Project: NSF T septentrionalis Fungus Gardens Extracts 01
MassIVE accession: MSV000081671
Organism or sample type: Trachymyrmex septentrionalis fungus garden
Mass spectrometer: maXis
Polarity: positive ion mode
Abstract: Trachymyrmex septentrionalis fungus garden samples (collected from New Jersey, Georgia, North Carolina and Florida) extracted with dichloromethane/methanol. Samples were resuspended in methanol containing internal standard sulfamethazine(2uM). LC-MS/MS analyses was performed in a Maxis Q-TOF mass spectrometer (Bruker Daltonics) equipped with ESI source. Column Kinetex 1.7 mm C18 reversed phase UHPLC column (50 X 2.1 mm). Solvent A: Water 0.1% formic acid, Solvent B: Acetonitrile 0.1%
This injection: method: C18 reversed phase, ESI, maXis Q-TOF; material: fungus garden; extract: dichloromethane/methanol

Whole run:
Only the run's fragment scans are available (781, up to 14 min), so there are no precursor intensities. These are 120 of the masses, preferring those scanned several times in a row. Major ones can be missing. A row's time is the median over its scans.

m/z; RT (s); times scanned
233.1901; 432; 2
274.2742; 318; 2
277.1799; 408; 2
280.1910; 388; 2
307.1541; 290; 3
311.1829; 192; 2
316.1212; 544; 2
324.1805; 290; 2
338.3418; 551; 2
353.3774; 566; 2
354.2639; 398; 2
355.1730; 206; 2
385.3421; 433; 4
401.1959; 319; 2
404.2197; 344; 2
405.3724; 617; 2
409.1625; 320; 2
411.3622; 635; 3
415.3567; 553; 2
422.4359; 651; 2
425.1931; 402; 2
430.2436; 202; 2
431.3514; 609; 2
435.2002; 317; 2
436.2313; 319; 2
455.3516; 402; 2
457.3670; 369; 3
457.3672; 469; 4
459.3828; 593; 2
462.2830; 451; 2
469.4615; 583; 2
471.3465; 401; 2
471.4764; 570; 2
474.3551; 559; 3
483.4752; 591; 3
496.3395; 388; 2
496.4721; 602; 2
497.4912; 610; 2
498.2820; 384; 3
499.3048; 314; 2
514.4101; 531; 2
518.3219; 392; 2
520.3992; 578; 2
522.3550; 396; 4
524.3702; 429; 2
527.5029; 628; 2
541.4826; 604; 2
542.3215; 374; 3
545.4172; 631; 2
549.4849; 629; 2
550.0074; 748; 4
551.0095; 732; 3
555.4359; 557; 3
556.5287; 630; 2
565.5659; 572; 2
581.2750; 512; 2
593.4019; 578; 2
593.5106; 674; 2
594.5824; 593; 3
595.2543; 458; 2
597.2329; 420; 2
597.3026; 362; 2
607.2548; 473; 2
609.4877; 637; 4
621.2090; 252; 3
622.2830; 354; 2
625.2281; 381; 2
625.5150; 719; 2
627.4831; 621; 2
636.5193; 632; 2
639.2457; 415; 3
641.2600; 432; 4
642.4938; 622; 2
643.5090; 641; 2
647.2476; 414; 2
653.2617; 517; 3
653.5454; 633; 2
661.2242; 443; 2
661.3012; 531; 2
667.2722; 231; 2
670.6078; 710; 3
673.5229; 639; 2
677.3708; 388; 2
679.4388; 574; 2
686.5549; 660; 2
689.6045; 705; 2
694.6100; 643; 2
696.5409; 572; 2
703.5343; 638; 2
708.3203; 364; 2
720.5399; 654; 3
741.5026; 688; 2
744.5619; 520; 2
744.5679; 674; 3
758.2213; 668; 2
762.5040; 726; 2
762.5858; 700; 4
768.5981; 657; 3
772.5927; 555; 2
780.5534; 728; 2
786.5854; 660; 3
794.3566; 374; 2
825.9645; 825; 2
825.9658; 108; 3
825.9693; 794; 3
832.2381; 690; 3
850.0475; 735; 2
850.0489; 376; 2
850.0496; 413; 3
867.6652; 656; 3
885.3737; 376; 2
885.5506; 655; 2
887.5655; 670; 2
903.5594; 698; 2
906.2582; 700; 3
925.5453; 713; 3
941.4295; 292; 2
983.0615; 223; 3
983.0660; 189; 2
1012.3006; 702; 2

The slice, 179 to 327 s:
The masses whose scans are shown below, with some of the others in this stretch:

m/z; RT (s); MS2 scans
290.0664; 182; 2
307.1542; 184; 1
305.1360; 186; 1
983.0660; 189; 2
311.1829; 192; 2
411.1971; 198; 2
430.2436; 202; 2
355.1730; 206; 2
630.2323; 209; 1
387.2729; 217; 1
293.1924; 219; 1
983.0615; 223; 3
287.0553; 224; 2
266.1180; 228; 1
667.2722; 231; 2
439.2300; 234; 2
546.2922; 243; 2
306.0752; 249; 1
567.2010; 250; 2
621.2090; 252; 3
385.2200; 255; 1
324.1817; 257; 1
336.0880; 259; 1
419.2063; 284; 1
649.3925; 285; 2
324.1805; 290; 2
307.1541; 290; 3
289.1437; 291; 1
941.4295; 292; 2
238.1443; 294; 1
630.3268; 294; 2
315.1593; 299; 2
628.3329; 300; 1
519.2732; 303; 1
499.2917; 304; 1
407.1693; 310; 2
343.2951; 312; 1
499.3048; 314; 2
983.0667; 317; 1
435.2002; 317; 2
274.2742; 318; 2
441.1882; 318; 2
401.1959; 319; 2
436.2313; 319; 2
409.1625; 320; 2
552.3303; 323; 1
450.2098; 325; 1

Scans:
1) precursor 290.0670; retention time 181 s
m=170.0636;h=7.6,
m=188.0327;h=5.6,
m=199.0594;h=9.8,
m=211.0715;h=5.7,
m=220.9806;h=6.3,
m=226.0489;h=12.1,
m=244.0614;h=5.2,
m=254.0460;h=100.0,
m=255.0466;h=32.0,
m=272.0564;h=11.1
Ion formula probably C14H12NO6+. Another ion of the same compound would help confirm this.

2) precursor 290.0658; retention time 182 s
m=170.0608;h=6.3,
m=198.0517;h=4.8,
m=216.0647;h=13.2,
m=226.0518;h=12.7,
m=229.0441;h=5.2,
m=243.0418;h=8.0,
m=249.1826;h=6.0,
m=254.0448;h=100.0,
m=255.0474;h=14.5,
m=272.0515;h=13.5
Composition C14H12NO6+; not identified further. Another ion of the same compound would help confirm this.
Annotated peaks:
170.0608 C11H8NO+
216.0647 C12H10NO3+ loss of C2H2O3
254.0448 C14H8NO4+ loss of 2 H2O

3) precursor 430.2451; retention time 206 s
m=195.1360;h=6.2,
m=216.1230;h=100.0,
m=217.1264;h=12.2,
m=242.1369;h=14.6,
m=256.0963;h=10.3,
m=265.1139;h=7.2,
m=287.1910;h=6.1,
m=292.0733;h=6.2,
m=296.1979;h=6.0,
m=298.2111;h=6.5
Ion formula probably C21H36NO8+. A better scan would help confirm this.
Annotated peaks:
216.1230 C10H18NO4+

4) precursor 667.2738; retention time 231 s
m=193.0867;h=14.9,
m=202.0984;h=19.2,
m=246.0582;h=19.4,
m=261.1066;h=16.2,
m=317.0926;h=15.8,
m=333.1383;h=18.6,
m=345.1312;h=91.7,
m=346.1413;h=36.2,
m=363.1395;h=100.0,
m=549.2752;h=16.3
Ion formula probably C34H44NaO12+. A better scan would help confirm this.
Annotated peaks:
193.0867 C11H13O3+
202.0984 C13H14O2+•
333.1383 C11H25O11+
345.1312 C17H22NaO6+
346.1413 C19H22O6+•
363.1395 C17H24NaO7+

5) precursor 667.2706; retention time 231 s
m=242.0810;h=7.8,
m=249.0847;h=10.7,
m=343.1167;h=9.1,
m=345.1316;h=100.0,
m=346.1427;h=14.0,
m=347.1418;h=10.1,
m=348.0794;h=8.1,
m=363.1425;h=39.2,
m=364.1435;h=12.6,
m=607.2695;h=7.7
Ion formula probably C34H44NaO12+.
Annotated peaks:
343.1167 C19H19O6+

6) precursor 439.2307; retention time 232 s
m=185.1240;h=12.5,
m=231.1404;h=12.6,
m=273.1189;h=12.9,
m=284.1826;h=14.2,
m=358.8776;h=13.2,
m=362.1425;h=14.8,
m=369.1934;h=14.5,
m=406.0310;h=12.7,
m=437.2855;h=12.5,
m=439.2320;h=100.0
Ion formula probably C21H36NaO8+. A better scan would help confirm this.

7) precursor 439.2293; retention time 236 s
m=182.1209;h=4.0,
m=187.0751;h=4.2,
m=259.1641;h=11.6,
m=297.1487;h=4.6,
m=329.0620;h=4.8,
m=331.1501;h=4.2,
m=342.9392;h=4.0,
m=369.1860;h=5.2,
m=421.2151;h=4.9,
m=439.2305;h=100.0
Ion formula probably C21H36NaO8+. A better scan would help confirm this.

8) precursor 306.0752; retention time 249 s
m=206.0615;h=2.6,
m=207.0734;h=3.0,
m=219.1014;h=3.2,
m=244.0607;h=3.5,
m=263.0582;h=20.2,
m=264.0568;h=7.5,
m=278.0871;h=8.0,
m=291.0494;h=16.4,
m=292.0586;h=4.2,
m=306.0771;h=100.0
Ion formula probably C18H12NO4+.

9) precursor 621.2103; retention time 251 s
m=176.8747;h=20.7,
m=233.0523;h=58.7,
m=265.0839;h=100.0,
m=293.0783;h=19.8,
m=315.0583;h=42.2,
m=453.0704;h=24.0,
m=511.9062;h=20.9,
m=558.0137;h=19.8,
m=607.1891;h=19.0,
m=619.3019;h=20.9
Ranked ion formulas (unconfirmed): C23H38N2NaO16+, score 0.09.

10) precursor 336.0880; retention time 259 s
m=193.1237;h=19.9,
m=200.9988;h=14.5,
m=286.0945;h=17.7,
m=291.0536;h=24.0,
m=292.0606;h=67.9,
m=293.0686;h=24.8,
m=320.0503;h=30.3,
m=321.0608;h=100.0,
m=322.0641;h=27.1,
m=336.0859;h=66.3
Ion formula probably C19H14NO5+. A better scan would help confirm this.

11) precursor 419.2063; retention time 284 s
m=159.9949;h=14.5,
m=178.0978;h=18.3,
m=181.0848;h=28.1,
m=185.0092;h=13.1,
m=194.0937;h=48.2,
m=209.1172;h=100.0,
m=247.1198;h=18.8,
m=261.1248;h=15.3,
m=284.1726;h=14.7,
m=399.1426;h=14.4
Likely formula C23H30O7 ([M+H]+, ion C23H31O7+).
Chance of each structure for C23H30O7 [M+H]+:
0.20 COc1cc(CC(C)Oc2c(OC)cc(C=CCO)cc2OC)cc(OC)c1OC
0.80 other
Annotated peaks:
178.0978 C11H14O2+•
181.0848 C10H13O3+
194.0937 C11H14O3+•
209.1172 C12H17O3+

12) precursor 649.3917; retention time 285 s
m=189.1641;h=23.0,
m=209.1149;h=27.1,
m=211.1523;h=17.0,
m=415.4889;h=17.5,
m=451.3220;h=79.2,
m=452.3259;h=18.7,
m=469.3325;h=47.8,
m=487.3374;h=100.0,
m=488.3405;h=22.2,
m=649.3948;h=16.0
Ion formula probably C34H58NaO10+. A better scan would help confirm this.

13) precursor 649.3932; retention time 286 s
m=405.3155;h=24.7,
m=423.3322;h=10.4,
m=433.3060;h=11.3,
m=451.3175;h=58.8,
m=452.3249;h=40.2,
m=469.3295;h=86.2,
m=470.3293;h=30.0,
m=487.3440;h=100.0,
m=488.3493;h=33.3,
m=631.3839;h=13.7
Ion formula probably C34H58NaO10+. A better scan would help confirm this.
Annotated peaks:
423.3322 C22H47O7+
451.3175 C28H44NaO3+
452.3249 C28H45NaO3+•
469.3295 C28H46NaO4+
631.3839 C34H56NaO9+ loss of H2O

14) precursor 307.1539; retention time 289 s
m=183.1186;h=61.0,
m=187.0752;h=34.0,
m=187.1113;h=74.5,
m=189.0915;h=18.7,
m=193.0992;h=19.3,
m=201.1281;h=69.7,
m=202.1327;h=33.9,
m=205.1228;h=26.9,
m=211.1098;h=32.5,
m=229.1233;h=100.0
Composition C17H23O5+; not identified further. Another ion of the same compound would help confirm this.

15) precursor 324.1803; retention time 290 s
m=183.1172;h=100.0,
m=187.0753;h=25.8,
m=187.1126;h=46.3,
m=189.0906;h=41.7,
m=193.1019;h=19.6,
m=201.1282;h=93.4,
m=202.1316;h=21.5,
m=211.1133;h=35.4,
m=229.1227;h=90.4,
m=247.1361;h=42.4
Likely formula C17H22O5 ([M+NH4]+, ion C17H26NO5+). Likely class: Prenol lipids.
Annotated peaks:
183.1172 C14H15+
189.0906 C12H13O2+
193.1019 C15H13+
201.1282 C14H17O+
229.1227 C15H17O2+

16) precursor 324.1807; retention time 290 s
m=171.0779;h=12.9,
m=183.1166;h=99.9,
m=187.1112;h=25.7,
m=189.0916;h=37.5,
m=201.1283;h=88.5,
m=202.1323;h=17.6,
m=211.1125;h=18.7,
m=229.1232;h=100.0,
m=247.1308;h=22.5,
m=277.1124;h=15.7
Likely formula C17H22O5 ([M+NH4]+, ion C17H26NO5+). A better scan would help confirm this.
Chance of each structure for C17H22O5 [M+NH4]+:
0.28 Matricin, CC(=O)OC1CC(C)=C2C=CC(C)(O)C2C2OC(=O)C(C)C12
0.10 Perymeniolide, C=C1C(=O)OC2C=C(COC(C)=O)CCC=C(CO)CCC12
0.05 Eupaformonin, C=C1C(=O)OC2C=C(C)C(OC(C)=O)CC=C(C)CC(O)C12
0.57 other
Annotated peaks:
183.1166 C14H15+
187.1112 C13H15O+
189.0916 C12H13O2+
211.1125 C15H15O+
229.1232 C15H17O2+

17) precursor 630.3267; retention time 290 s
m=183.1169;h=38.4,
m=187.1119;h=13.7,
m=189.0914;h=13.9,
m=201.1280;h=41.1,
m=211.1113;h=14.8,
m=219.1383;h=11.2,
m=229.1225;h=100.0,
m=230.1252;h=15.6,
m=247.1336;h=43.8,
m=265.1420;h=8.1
Elutes with scan 15, and the two masses fit one molecule, C17H22O5, as [M+NH4]+ there and [2M+NH4]+ here. That would make the ion C34H48NO10+.
Annotated peaks:
183.1169 C14H15+
187.1119 C13H15O+
189.0914 C12H13O2+
201.1280 C14H17O+
211.1113 C15H15O+
219.1383 C14H19O2+
229.1225 C15H17O2+
247.1336 C15H19O3+
265.1420 C15H21O4+

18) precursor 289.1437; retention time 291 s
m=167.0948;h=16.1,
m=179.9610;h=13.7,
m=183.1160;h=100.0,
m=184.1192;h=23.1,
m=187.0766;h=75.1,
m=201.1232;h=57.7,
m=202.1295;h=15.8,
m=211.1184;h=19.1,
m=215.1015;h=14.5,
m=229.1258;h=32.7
Appears at about the same time as scan 15, and together they fit one molecule, C17H22O5, as [M+NH4]+ there and [M+H-H2O]+ here. The ion is then C17H21O4+.

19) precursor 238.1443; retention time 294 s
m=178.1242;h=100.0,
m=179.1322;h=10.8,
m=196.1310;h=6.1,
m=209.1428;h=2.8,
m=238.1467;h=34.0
Composition C13H20NO3+; not identified further. A better scan would help confirm this.

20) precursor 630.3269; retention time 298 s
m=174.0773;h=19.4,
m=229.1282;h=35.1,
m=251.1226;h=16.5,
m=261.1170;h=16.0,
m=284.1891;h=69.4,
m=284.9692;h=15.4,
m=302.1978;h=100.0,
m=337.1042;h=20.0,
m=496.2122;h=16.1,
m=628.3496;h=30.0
Comes out with scan 15, and the two masses fit one molecule, C17H22O5, as [M+NH4]+ there and [2M+NH4]+ here. The ion is then C34H48NO10+.

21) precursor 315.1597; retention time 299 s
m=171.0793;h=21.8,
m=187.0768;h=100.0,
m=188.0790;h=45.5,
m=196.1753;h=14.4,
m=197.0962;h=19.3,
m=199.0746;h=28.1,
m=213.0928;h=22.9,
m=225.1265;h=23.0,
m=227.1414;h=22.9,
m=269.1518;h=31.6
Composition C19H23O4+; not identified further. A better scan would help confirm this.

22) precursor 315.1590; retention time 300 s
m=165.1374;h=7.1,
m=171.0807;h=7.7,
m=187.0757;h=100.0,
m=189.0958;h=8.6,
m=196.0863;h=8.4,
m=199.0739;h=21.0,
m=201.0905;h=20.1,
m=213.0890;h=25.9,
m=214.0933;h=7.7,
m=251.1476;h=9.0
Likely formula C19H22O4 ([M+H]+, ion C19H23O4+). A better scan would help confirm this.
Annotated peaks:
171.0807 C12H11O+
187.0757 C12H11O2+
201.0905 C13H13O2+

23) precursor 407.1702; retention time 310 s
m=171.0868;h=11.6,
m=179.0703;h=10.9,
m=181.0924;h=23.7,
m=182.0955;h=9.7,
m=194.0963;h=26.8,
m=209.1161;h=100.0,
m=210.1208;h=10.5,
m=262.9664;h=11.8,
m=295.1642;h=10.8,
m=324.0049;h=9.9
Likely formula C21H26O8 ([M+H]+, ion C21H27O8+). Likely class: Benzene and substituted derivatives.
Chance of each structure for C21H26O8 [M+H]+:
0.11 COc1cc(CC(C)Oc2c(OC)cc(C(=O)O)cc2OC)cc(OC)c1OC (in silico)
0.89 other
Annotated peaks:
179.0703 C10H11O3+
209.1161 C12H17O3+

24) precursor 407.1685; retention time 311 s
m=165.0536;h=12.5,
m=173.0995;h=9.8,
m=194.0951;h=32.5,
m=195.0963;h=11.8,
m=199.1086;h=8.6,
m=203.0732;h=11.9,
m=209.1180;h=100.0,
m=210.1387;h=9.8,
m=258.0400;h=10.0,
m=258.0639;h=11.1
Ion formula probably C21H27O8+. Another ion of the same compound would help confirm this.
Annotated peaks:
165.0536 C9H9O3+
209.1180 C12H17O3+

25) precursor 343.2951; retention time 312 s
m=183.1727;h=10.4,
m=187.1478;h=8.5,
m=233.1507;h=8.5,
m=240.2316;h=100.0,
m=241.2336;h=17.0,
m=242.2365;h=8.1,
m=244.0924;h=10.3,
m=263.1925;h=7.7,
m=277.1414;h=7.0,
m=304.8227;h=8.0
Composition C19H39N2O3+; not identified further. Likely class: Carboxylic acids and derivatives. A better scan would help confirm this.
Annotated peaks:
187.1478 C14H19+
240.2316 C15H30NO+

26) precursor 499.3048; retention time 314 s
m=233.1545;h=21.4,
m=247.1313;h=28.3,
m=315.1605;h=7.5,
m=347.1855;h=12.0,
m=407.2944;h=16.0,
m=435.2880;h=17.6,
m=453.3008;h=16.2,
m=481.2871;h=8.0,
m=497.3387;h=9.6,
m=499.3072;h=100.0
Composition C30H43O6+; not identified further.

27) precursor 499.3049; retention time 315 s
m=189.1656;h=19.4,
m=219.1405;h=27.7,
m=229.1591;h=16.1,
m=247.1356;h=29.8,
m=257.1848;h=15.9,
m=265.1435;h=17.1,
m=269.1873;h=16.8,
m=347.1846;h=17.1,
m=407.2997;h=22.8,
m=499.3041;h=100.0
Composition C30H43O6+; not identified further. A better scan would help confirm this. Some main peaks are unassigned, so the spectrum may be mixed.

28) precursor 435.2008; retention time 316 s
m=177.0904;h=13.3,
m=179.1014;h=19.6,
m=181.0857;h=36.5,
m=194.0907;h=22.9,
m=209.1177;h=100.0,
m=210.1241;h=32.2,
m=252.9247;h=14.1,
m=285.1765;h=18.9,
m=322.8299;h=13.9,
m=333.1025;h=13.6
Ion formula probably C23H31O8+.

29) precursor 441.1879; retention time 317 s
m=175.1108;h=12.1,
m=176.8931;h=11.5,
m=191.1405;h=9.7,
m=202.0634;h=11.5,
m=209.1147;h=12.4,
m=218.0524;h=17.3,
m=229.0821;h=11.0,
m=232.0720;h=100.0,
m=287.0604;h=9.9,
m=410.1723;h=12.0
Ion formula probably C23H30NaO7+.
Chance of each structure for C23H30O7 [M+Na]+:
0.06 COc1cc(CC(C)Oc2c(OC)cc(C=CCO)cc2OC)cc(OC)c1OC
0.04 COc1cc(CC(C)Oc2c(OC)cc(CCC=O)cc2OC)cc(OC)c1OC (in silico)
0.03 COc1cc(CC(C)Oc2c(OC)cc(CC3CO3)cc2OC)cc(OC)c1OC (in silico)
0.87 other
Annotated peaks:
175.1108 C12H15O+
191.1405 C11H20NaO+
209.1147 C10H18NaO3+
232.0720 C13H12O4+•

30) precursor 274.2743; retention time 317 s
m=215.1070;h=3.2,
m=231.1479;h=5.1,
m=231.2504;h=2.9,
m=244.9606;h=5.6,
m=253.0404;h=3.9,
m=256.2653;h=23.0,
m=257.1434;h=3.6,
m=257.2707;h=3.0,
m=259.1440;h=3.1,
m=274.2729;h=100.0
Composition C16H36NO2+; not identified further. A better scan would help confirm this.

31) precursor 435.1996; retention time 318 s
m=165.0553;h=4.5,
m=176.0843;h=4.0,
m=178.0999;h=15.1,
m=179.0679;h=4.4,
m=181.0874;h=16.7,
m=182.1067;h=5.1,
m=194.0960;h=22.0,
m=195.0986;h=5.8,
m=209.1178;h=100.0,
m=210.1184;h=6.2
Ion formula probably C23H31O8+. A better scan would help confirm this.
Annotated peaks:
165.0553 C9H9O3+
209.1178 C12H17O3+

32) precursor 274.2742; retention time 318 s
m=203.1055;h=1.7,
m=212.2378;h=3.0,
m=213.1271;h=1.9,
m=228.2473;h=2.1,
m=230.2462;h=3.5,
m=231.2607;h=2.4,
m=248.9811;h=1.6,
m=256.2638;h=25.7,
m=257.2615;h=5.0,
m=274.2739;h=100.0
Composition C16H36NO2+; not identified further. A better scan would help confirm this.
Annotated peaks:
212.2378 C14H30N+ loss of C2H6O2
256.2638 C16H34NO+ loss of H2O
274.2739 C16H36NO2+ (precursor)

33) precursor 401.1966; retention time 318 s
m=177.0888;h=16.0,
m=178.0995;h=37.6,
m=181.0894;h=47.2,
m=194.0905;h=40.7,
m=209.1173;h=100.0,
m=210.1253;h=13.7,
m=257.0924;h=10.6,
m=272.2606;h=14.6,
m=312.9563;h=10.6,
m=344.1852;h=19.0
Composition C23H29O6+; not identified further. Some main peaks are unassigned, so the spectrum may be mixed.

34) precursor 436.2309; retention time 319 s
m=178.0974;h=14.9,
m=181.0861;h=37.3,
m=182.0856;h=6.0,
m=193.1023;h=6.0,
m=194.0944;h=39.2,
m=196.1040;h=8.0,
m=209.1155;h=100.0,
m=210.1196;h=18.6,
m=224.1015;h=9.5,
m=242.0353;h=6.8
Ion formula probably C23H34NO7+. A better scan would help confirm this.

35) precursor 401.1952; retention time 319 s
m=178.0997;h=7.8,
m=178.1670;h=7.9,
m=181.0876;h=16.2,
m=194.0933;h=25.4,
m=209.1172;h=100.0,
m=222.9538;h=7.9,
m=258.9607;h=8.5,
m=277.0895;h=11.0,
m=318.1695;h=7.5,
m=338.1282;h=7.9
Likely formula C23H28O6 ([M+H]+, ion C23H29O6+).
Annotated peaks:
194.0933 C11H14O3+•
209.1172 C12H17O3+

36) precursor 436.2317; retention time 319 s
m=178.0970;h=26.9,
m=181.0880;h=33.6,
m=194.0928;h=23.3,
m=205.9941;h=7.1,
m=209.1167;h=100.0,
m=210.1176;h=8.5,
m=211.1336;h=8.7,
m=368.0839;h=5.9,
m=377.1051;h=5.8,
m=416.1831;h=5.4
Ion formula probably C23H34NO7+. A better scan would help confirm this.
Annotated peaks:
181.0880 C13H11N+•
194.0928 C11H14O3+•
209.1167 C12H17O3+
211.1336 C12H19O3+

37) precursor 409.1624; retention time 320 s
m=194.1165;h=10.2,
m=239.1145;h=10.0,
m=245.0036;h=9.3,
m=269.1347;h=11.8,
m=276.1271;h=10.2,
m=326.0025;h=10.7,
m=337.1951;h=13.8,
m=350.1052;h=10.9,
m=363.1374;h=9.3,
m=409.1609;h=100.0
Ion formula probably C22H26NaO6+. A better scan would help confirm this.

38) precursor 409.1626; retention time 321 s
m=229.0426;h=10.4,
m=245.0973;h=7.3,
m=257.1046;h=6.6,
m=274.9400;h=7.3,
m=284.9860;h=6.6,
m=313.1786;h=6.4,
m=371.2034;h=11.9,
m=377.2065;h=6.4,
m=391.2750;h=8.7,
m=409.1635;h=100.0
Ion formula probably C22H26NaO6+. A better scan would help confirm this.

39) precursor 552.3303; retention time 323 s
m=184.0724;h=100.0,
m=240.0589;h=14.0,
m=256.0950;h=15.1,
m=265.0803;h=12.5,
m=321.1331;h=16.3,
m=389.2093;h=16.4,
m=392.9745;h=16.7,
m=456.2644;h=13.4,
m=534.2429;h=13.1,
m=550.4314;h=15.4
Ion formula probably C26H51NO9P+. A better scan would help confirm this.
Annotated peaks:
184.0724 C5H15NO4P+
256.0950 C8H19NO6P+
389.2093 C19H34O6P+
456.2644 C24H41O6P+•

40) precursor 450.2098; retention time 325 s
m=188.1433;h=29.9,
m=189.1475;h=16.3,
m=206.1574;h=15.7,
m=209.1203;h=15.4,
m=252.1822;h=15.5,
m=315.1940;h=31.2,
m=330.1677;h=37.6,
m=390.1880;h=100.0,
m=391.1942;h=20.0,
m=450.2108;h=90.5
Losses from the precursor: C2H4O2 to 390.1880.

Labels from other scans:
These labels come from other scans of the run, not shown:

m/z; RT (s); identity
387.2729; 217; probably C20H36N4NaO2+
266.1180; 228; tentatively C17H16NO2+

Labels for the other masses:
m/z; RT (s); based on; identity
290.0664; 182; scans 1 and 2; tentatively C14H12NO6+
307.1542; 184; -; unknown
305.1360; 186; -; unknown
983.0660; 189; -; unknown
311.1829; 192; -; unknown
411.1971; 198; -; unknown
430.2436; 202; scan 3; tentatively C21H36NO8+
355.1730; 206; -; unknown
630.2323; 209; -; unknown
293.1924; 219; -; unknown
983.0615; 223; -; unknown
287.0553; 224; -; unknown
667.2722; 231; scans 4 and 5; tentatively C34H44NaO12+
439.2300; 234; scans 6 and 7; tentatively C21H36NaO8+
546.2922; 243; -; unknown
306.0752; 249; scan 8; tentatively C18H12NO4+
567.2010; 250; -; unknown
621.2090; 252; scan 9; unknown
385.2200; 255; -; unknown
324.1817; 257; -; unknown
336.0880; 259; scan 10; tentatively C19H14NO5+
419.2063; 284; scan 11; probably C23H30O7 [M+H]+
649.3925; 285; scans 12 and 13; tentatively C34H58NaO10+
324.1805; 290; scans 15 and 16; probably C17H22O5 [M+NH4]+
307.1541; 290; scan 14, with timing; probably [M+H]+ of the molecule that gives 324.1805 (C17H22O5)
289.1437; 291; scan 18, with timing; probably [M+H-H2O]+ of the molecule that gives 324.1805 (C17H22O5)
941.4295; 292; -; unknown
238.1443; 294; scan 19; probably C13H20NO3+
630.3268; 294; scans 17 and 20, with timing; probably [2M+NH4]+ of the molecule that gives 324.1805 (C17H22O5)
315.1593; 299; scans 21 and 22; probably C19H22O4 [M+H]+
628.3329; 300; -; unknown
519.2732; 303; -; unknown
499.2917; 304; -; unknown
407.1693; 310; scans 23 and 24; probably C21H26O8 [M+H]+
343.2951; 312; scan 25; probably C19H39N2O3+
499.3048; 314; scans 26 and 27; probably C30H43O6+
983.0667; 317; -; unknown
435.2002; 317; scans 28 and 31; tentatively C23H31O8+
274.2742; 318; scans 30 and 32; probably C16H36NO2+
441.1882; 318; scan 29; tentatively C23H30NaO7+
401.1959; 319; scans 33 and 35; probably C23H28O6 [M+H]+
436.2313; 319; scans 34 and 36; tentatively C23H34NO7+
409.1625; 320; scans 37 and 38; tentatively C22H26NaO6+
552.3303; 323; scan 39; tentatively C26H51NO9P+
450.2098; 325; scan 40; unknown

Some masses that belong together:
- At 290 s, 4 masses probably come from one molecule, C17H22O5: 324.1805 [M+NH4]+, 307.1541 [M+H]+, 289.1437 [M+H-H2O]+ and 630.3268 [2M+NH4]+.